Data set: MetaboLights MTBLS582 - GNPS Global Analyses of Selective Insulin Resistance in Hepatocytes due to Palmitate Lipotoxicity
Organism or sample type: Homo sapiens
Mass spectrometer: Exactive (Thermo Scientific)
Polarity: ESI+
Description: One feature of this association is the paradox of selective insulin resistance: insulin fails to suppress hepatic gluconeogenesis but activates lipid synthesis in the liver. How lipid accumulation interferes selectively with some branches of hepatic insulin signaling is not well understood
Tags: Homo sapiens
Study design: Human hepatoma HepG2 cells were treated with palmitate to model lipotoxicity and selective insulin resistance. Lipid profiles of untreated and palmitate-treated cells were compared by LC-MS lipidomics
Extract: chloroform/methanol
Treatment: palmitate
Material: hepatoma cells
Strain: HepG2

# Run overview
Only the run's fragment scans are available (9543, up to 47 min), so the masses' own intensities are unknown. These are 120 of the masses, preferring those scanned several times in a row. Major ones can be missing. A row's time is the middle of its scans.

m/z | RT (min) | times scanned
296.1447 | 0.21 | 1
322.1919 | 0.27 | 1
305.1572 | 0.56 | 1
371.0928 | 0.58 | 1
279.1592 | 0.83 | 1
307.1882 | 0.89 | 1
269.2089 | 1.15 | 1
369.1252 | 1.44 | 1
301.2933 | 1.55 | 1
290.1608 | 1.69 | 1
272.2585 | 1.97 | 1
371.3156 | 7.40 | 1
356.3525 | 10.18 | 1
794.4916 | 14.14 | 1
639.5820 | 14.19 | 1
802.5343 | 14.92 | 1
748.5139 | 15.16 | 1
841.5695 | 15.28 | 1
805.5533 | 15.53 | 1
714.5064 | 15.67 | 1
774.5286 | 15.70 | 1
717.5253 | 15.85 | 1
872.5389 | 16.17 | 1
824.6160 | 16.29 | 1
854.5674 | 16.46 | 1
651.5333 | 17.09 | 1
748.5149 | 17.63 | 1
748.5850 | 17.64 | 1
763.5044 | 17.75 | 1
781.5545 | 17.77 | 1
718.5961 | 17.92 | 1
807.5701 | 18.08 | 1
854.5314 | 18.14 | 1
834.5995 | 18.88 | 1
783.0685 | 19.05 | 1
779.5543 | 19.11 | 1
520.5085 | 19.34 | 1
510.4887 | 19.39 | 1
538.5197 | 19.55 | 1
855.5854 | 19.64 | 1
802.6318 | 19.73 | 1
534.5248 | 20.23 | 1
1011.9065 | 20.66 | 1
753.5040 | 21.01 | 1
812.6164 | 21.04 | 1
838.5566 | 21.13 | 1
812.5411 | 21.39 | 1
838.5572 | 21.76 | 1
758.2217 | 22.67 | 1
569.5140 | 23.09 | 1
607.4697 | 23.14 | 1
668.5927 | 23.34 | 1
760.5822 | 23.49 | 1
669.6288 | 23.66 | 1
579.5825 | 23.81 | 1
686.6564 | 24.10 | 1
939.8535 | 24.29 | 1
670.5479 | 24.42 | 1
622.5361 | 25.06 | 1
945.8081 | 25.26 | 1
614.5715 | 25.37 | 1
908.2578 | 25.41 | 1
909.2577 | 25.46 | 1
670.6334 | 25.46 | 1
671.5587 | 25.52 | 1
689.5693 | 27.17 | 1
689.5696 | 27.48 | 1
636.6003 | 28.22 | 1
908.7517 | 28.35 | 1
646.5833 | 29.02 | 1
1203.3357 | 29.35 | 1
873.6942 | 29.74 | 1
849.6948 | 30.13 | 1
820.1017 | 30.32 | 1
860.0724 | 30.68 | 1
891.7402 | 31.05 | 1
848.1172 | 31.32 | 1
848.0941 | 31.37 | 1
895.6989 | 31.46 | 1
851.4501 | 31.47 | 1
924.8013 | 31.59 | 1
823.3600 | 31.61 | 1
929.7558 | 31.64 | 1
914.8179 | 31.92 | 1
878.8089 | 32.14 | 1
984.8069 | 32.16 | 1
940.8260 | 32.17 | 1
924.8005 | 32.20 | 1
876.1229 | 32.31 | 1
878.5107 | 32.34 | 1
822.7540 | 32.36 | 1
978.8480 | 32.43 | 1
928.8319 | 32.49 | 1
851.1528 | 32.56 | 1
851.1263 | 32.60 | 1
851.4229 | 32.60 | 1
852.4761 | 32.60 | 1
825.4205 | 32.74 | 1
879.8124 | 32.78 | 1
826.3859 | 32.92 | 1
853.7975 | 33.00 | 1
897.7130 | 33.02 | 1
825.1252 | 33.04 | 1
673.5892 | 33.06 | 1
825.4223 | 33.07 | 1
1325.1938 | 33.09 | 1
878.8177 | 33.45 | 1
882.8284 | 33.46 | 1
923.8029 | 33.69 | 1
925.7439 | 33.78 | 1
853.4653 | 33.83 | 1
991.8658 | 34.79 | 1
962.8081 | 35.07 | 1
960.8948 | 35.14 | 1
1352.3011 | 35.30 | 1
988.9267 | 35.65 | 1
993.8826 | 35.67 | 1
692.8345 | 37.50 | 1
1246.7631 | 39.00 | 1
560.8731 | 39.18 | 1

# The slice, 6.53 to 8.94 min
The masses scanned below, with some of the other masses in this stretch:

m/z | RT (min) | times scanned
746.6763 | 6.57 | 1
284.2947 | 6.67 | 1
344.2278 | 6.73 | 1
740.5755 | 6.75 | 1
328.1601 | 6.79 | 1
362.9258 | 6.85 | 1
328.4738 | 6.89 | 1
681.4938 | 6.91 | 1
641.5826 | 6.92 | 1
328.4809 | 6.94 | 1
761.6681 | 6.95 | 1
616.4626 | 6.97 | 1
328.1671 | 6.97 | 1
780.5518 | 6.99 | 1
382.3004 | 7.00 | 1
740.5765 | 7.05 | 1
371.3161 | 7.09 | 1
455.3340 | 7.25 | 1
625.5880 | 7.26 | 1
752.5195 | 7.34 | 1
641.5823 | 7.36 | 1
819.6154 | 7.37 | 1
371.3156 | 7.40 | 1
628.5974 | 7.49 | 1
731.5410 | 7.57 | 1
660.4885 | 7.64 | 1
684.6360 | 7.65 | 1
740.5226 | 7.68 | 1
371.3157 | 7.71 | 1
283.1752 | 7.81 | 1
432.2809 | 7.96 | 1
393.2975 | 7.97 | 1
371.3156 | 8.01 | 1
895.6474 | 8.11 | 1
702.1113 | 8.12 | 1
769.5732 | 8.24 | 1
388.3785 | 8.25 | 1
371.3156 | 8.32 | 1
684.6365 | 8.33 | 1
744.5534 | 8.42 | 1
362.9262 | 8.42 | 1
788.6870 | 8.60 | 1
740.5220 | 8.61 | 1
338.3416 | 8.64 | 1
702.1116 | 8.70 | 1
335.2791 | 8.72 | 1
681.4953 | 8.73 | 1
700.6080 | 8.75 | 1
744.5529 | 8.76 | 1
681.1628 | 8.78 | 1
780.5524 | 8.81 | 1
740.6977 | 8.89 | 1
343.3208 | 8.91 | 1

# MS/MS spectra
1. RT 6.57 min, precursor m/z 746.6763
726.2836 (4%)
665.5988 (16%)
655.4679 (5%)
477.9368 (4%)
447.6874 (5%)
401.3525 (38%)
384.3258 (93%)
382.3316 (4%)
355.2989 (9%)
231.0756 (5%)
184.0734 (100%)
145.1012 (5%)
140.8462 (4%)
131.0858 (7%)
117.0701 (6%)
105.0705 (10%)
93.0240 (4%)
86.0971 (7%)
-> Fragments with one fitting formula: 131.0858 C10H11+, 117.0701 C9H9+, 105.0705 C8H9+, 86.0971 C5H12N+.

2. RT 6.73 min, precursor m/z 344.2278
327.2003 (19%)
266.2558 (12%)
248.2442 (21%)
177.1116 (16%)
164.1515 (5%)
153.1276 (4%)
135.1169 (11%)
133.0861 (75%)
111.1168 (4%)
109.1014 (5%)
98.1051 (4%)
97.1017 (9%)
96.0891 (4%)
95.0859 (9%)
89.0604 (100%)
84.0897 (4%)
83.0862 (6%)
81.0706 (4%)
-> [M+NH4]+ of C14H30O8, probably heptaethylene glycol, OCCOCCOCCOCCOCCOCCOCCO. Confidence 0.89. Likely class: Organooxygen compounds.
Fragment ions:
- 81.0706 C6H9+
- 83.0862 C6H11+
- 89.0604 C4H9O2+
- 95.0859 C7H11+
- 97.1017 C7H13+
- 109.1014 C8H13+
- 111.1168 C8H15+
- 133.0861 C6H13O3+
- 135.1169 C10H15+
Structure candidates for C14H30O8 [M+NH4]+, most likely first:
- heptaethylene glycol, OCCOCCOCCOCCOCCOCCOCCO, p=89%
- other, p=11%

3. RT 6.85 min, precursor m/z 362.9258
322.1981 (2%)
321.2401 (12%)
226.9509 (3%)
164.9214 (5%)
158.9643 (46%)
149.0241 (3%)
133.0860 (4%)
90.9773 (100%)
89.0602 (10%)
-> Likely salt cluster ion. Confidence 0.94.

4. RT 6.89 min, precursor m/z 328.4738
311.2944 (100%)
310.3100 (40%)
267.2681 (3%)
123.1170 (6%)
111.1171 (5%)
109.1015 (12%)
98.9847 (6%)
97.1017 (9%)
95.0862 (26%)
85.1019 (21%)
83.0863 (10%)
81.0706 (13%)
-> Fragments with one fitting formula: 123.1170 C9H15+, 109.1015 C8H13+, 97.1017 C7H13+, 95.0862 C7H11+, 85.1019 C6H13+, 83.0863 C6H11+, 81.0706 C6H9+.

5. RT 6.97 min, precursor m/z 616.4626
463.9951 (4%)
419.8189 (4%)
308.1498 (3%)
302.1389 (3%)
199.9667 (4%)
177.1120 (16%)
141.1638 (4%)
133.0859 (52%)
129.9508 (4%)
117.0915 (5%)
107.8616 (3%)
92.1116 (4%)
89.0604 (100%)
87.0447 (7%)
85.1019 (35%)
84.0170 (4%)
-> [M+NH4]+ of C30H62O11; a weak lead is CCCCCCCCCCOCCOCCOCCOCCOCCOCCOCCOCCOCCOCCO or something close to it. Confidence 0.52. Likely class: Organooxygen compounds.
Fragment ions:
- 85.1019 C6H13+
- 87.0447 C4H7O2+
- 89.0604 C4H9O2+
- 117.0915 C6H13O2+
- 133.0859 C6H13O3+
- 177.1120 C8H17O4+
Structure candidates for C30H62O11 [M+NH4]+, most likely first:
- CCCCCCCCCCOCCOCCOCCOCCOCCOCCOCCOCCOCCOCCO, p=36%
- other, p=64%

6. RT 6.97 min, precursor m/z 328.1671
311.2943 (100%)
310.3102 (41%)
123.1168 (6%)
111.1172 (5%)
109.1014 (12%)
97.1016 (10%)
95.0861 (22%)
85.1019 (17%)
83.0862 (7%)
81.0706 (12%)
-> Fragments with one fitting formula: 123.1168 C9H15+, 109.1014 C8H13+, 97.1016 C7H13+, 95.0861 C7H11+, 85.1019 C6H13+, 83.0862 C6H11+, 81.0706 C6H9+.

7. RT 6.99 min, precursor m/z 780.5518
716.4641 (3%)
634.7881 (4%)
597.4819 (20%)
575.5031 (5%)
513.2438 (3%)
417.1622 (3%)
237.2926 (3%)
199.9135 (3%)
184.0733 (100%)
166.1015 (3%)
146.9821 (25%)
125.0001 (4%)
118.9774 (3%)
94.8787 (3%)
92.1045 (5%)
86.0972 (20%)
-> Probably PC 36:5, C44H78NO8P, as [M+H]+. Confidence 0.80.
Fragment ions:
- 86.0972 C5H12N+
- 184.0733 C5H15NO4P+

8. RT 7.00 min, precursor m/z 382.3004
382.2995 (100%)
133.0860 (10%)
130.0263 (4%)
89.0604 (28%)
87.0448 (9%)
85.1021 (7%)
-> Fragments with one fitting formula: 133.0860 C6H13O3+, 89.0604 C4H9O2+, 87.0448 C4H7O2+, 85.1021 C6H13+.

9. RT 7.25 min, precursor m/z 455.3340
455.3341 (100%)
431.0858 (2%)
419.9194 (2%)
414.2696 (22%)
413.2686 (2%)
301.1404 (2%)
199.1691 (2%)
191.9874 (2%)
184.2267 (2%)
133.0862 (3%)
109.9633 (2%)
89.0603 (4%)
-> Fragments with one fitting formula: 133.0862 C6H13O3+, 89.0603 C4H9O2+.

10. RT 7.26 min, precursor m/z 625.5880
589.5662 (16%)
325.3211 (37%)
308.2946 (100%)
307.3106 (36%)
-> The ion is C38H77N2O4+.

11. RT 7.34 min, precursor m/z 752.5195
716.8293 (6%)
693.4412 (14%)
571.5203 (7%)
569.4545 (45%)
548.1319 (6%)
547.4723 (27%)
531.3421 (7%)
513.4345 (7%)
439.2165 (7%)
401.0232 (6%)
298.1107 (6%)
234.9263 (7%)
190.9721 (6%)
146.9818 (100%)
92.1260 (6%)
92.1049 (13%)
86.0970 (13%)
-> C40H76NNaO8P+; most likely C40H76NO8P as [M+Na]+. No structure assigned. Confidence 0.93. Likely class: Glycerophospholipids.
Fragment ions:
- 86.0970 C5H12N+
- 146.9818 C2H5NaO4P+
- 190.9721 C3H5NaO6P+
- 547.4723 C33H64NaO4+

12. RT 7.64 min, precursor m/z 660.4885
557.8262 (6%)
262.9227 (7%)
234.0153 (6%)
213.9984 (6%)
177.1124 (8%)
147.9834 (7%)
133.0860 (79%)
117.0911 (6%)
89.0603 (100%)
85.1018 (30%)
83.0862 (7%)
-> [M+NH4]+ of C32H66O12; a weak lead is CCCCCCCCCCOCCOCCOCCOCCOCCOCCOCCOCCOCCOCCOCCO or something close to it. Confidence 0.52. Likely class: Organooxygen compounds.
Fragment ions:
- 83.0862 C6H11+
- 85.1018 C6H13+
- 89.0603 C4H9O2+
- 117.0911 C6H13O2+
- 133.0860 C6H13O3+
- 177.1124 C8H17O4+
Structure candidates for C32H66O12 [M+NH4]+, most likely first:
- CCCCCCCCCCOCCOCCOCCOCCOCCOCCOCCOCCOCCOCCOCCO, p=35%
- other, p=65%

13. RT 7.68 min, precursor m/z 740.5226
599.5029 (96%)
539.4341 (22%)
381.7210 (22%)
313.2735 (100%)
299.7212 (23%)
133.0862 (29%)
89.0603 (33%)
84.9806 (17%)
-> Lipid: PE 36:4 (C41H74NO8P, [M+H]+).

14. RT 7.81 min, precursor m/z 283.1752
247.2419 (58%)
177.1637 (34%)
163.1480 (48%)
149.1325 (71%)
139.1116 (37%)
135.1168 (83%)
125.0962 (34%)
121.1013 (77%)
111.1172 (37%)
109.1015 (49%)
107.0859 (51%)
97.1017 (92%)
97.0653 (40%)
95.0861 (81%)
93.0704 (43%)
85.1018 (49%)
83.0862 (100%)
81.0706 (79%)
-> Tentative composition C12H27O7+. Possibly formed in the source. Confidence 0.87.
Fragment ions:
- 81.0706 C6H9+
- 83.0862 C6H11+
- 85.1018 C6H13+
- 93.0704 C7H9+
- 95.0861 C7H11+
- 97.0653 C6H9O+
- 97.1017 C7H13+
- 107.0859 C8H11+
- 109.1015 C8H13+
- 111.1172 C8H15+
- 121.1013 C9H13+
- 125.0962 C8H13O+
- 135.1168 C10H15+
- 139.1116 C9H15O+
- 149.1325 C11H17+

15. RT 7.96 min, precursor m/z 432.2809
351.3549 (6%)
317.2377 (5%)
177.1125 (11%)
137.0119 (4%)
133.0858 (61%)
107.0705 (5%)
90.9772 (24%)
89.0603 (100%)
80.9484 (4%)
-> Likely Nonaethylene glycol, OCCOCCOCCOCCOCCOCCOCCOCCOCCO or a close isomer (C18H38O10, [M+NH4]+). Confidence 0.80. Likely class: Organooxygen compounds.
Fragment ions:
- 89.0603 C4H9O2+
- 107.0705 C4H11O3+
- 133.0858 C6H13O3+
- 177.1125 C8H17O4+
Structure candidates for C18H38O10 [M+NH4]+, most likely first:
- Nonaethylene glycol, OCCOCCOCCOCCOCCOCCOCCOCCOCCO, p=40%
- other, p=60%

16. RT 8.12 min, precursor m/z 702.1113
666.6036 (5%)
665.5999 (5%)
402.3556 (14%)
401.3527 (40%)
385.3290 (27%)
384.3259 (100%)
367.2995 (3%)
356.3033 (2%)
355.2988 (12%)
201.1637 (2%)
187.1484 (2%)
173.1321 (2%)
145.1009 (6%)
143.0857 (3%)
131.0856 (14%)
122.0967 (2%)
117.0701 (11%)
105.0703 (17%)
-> Fragments with one fitting formula: 131.0856 C10H11+, 117.0701 C9H9+, 105.0703 C8H9+.

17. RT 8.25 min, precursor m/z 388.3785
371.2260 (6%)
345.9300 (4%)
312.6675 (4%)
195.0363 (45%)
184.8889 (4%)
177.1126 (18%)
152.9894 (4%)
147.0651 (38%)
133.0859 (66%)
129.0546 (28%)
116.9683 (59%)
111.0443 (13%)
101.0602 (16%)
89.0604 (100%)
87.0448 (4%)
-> Fragments with one fitting formula: 111.0443 C6H7O2+, 101.0602 C5H9O2+, 89.0604 C4H9O2+.

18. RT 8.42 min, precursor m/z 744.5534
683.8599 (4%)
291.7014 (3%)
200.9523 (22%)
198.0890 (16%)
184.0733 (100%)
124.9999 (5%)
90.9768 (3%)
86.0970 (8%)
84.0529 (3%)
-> The ion is C41H79NO8P+. Confidence 0.97.
Fragment ions:
- 86.0970 C5H12N+
- 124.9999 C2H6O4P+
- 184.0733 C5H15NO4P+
- 198.0890 C6H17NO4P+

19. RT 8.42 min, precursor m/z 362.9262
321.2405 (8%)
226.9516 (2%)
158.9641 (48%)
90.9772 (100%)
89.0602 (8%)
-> Likely salt cluster ion. Confidence 0.94.

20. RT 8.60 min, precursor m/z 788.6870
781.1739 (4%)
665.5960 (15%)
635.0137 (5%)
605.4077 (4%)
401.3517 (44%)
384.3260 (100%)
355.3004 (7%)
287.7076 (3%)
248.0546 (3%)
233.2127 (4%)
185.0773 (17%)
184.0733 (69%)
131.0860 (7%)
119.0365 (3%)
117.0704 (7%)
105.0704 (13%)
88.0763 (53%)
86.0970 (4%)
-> Fragments with one fitting formula: 131.0860 C10H11+, 117.0704 C9H9+, 105.0704 C8H9+, 88.0763 C4H10NO+.

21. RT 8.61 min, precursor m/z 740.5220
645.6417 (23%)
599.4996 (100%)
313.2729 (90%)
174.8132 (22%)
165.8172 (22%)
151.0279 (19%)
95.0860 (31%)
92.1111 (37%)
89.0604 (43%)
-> C41H75NO8P+; most likely C41H74NO8P as [M+H]+. No structure assigned.

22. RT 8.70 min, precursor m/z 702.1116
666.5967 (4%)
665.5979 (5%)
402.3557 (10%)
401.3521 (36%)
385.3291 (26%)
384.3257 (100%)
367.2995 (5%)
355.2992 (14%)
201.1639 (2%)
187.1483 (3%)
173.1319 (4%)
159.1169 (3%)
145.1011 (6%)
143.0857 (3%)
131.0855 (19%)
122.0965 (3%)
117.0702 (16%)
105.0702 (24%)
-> Fragments with one fitting formula: 117.0702 C9H9+, 105.0702 C8H9+.

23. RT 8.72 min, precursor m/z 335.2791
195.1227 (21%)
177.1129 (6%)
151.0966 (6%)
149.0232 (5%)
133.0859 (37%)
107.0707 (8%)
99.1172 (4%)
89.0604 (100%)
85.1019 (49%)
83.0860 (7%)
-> [M+H]+ of C18H38O5; a weak lead is 2-[2-[2-(2-decoxyethoxy)ethoxy]ethoxy]ethanol, CCCCCCCCCCOCCOCCOCCOCCO or something close to it. Confidence 0.51. Likely class: Organooxygen compounds.
Fragment ions:
- 83.0860 C6H11+
- 85.1019 C6H13+
- 107.0707 C4H11O3+
- 151.0966 C6H15O4+
- 195.1227 C8H19O5+
Structure candidates for C18H38O5 [M+H]+, most likely first:
- 2-[2-[2-(2-decoxyethoxy)ethoxy]ethoxy]ethanol, CCCCCCCCCCOCCOCCOCCOCCO, p=33%
- 2-[2-[2-[2-(3-methylnonoxy)ethoxy]ethoxy]ethoxy]ethanol, CCCCCCC(C)CCOCCOCCOCCOCCO, p=6%
- 2-[2-[2-[2-(2-methylnonoxy)ethoxy]ethoxy]ethoxy]ethanol, CCCCCCCC(C)COCCOCCOCCOCCO, p=3%
- other, p=58%

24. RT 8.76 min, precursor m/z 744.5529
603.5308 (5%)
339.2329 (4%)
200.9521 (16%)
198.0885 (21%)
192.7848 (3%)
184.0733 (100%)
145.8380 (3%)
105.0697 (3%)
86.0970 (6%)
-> The ion is C41H79NO8P+. Confidence 0.97.
Fragment ions:
- 86.0970 C5H12N+
- 184.0733 C5H15NO4P+

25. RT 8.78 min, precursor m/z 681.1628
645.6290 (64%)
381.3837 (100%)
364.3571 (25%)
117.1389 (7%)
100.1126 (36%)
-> Fragments with one fitting formula: 117.1389 C6H17N2+, 100.1126 C6H14N+.

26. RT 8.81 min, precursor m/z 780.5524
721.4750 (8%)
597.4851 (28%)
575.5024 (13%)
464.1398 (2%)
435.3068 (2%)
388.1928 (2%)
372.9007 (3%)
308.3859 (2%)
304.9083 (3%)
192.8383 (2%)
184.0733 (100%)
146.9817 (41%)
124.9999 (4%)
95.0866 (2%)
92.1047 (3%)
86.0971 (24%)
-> The ion is C42H80NNaO8P+. Confidence 0.99. Likely class: Glycerophospholipids.
Fragment ions:
- 86.0971 C5H12N+
- 146.9817 C2H5NaO4P+
- 575.5024 C35H68NaO4+

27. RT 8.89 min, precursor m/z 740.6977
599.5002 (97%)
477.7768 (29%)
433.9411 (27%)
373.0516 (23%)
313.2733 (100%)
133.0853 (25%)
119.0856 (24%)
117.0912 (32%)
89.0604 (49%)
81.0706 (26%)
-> Fragments with one fitting formula: 119.0856 C9H11+, 117.0912 C6H13O2+, 89.0604 C4H9O2+, 81.0706 C6H9+.

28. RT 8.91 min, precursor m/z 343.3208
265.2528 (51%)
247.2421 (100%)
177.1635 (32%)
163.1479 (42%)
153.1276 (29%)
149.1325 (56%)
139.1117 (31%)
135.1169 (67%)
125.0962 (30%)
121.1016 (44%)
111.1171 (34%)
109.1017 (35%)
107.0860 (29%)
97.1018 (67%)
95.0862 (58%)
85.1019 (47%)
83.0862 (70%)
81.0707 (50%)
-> C21H43O3+; most likely C21H42O3 as [M+H]+. No structure assigned. Confidence 0.99. Likely class: Fatty Acyls.
Fragment ions:
- 81.0707 C6H9+
- 83.0862 C6H11+
- 85.1019 C6H13+
- 95.0862 C7H11+
- 97.1018 C7H13+
- 107.0860 C8H11+
- 109.1017 C8H13+
- 111.1171 C8H15+
- 121.1016 C9H13+
- 125.0962 C8H13O+
- 135.1169 C10H15+
- 139.1117 C9H15O+
- 149.1325 C11H17+
- 153.1276 C10H17O+
- 163.1479 C12H19+
- 247.2421 C18H31+
- 265.2528 C18H33O+

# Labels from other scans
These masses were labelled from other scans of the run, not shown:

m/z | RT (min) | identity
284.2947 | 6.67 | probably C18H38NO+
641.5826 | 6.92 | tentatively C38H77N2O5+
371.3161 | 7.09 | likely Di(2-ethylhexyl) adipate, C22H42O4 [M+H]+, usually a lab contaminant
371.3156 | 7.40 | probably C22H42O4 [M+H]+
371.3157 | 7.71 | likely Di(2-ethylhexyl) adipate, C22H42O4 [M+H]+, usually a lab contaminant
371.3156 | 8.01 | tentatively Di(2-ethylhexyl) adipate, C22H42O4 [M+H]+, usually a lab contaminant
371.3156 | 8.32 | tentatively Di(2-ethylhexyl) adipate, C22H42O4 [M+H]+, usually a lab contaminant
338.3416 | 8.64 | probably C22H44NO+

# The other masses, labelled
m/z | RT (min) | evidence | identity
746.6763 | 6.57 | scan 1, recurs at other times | unknown (perhaps background, or a peak's tail)
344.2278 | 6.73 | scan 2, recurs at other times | likely heptaethylene glycol, C14H30O8 [M+NH4]+, usually a lab contaminant (perhaps background, or a peak's tail)
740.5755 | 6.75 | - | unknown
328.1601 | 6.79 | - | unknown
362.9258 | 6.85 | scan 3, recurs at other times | probably a salt cluster ion (perhaps background, or a peak's tail)
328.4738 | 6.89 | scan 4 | unknown
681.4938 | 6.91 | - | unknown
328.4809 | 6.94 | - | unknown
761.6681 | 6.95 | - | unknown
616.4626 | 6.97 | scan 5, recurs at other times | tentatively CCCCCCCCCCOCCOCCOCCOCCOCCOCCOCCOCCOCCOCCO or an isomer, C30H62O11 [M+NH4]+, usually a lab contaminant (perhaps background, or a peak's tail)
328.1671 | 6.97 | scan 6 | unknown
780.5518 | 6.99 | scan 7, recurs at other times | likely PC 36:5, C44H78NO8P [M+H]+ (perhaps background, or a peak's tail)
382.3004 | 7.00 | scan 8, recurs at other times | unknown (perhaps background, or a peak's tail)
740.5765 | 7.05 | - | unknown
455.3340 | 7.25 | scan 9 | unknown
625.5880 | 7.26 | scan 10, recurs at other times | probably C38H77N2O4+ (perhaps background, or a peak's tail)
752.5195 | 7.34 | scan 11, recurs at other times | probably C40H76NO8P [M+Na]+ (perhaps background, or a peak's tail)
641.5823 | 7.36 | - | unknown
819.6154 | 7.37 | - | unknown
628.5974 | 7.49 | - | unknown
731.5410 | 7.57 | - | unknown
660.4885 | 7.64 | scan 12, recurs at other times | tentatively CCCCCCCCCCOCCOCCOCCOCCOCCOCCOCCOCCOCCOCCOCCO or an isomer, C32H66O12 [M+NH4]+, usually a lab contaminant (perhaps background, or a peak's tail)
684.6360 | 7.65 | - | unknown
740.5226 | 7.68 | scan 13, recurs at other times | PE 36:4, C41H74NO8P [M+H]+ (perhaps background, or a peak's tail)
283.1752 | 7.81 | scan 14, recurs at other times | tentatively C12H27O7+ (perhaps background, or a peak's tail)
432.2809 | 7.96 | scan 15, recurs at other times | likely Nonaethylene glycol or an isomer, C18H38O10 [M+NH4]+, usually a lab contaminant (perhaps background, or a peak's tail)
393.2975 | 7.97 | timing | probably [M+Na]+ of the molecule that gives 371.3156 (tentatively Di(2-ethylhexyl) adipate), usually a lab contaminant
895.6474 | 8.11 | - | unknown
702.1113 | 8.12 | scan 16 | unknown
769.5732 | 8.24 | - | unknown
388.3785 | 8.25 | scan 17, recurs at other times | unknown (perhaps background, or a peak's tail)
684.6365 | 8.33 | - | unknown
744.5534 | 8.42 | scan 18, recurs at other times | C41H79NO8P+ (perhaps background, or a peak's tail)
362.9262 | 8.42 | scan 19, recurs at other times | probably a salt cluster ion (perhaps background, or a peak's tail)
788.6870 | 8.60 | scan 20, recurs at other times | unknown (perhaps background, or a peak's tail)
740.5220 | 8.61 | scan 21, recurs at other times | probably C41H74NO8P [M+H]+ (perhaps background, or a peak's tail)
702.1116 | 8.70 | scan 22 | unknown
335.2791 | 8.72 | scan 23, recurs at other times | tentatively 2-[2-[2-(2-decoxyethoxy)ethoxy]ethoxy]ethanol or an isomer, C18H38O5 [M+H]+, usually a lab contaminant (perhaps background, or a peak's tail)
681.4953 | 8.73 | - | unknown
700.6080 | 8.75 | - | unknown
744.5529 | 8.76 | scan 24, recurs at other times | C41H79NO8P+ (perhaps background, or a peak's tail)
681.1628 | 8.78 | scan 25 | unknown
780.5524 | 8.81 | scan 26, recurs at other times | C42H80NNaO8P+ (perhaps background, or a peak's tail)
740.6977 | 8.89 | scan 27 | unknown
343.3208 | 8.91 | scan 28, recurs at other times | probably C21H42O3 [M+H]+ (perhaps background, or a peak's tail)

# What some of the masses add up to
- At 8.01 min, 2 masses probably come from one molecule, tentatively Di(2-ethylhexyl) adipate (C22H42O4), usually a lab contaminant: 371.3156 [M+H]+ and 393.2975 [M+Na]+.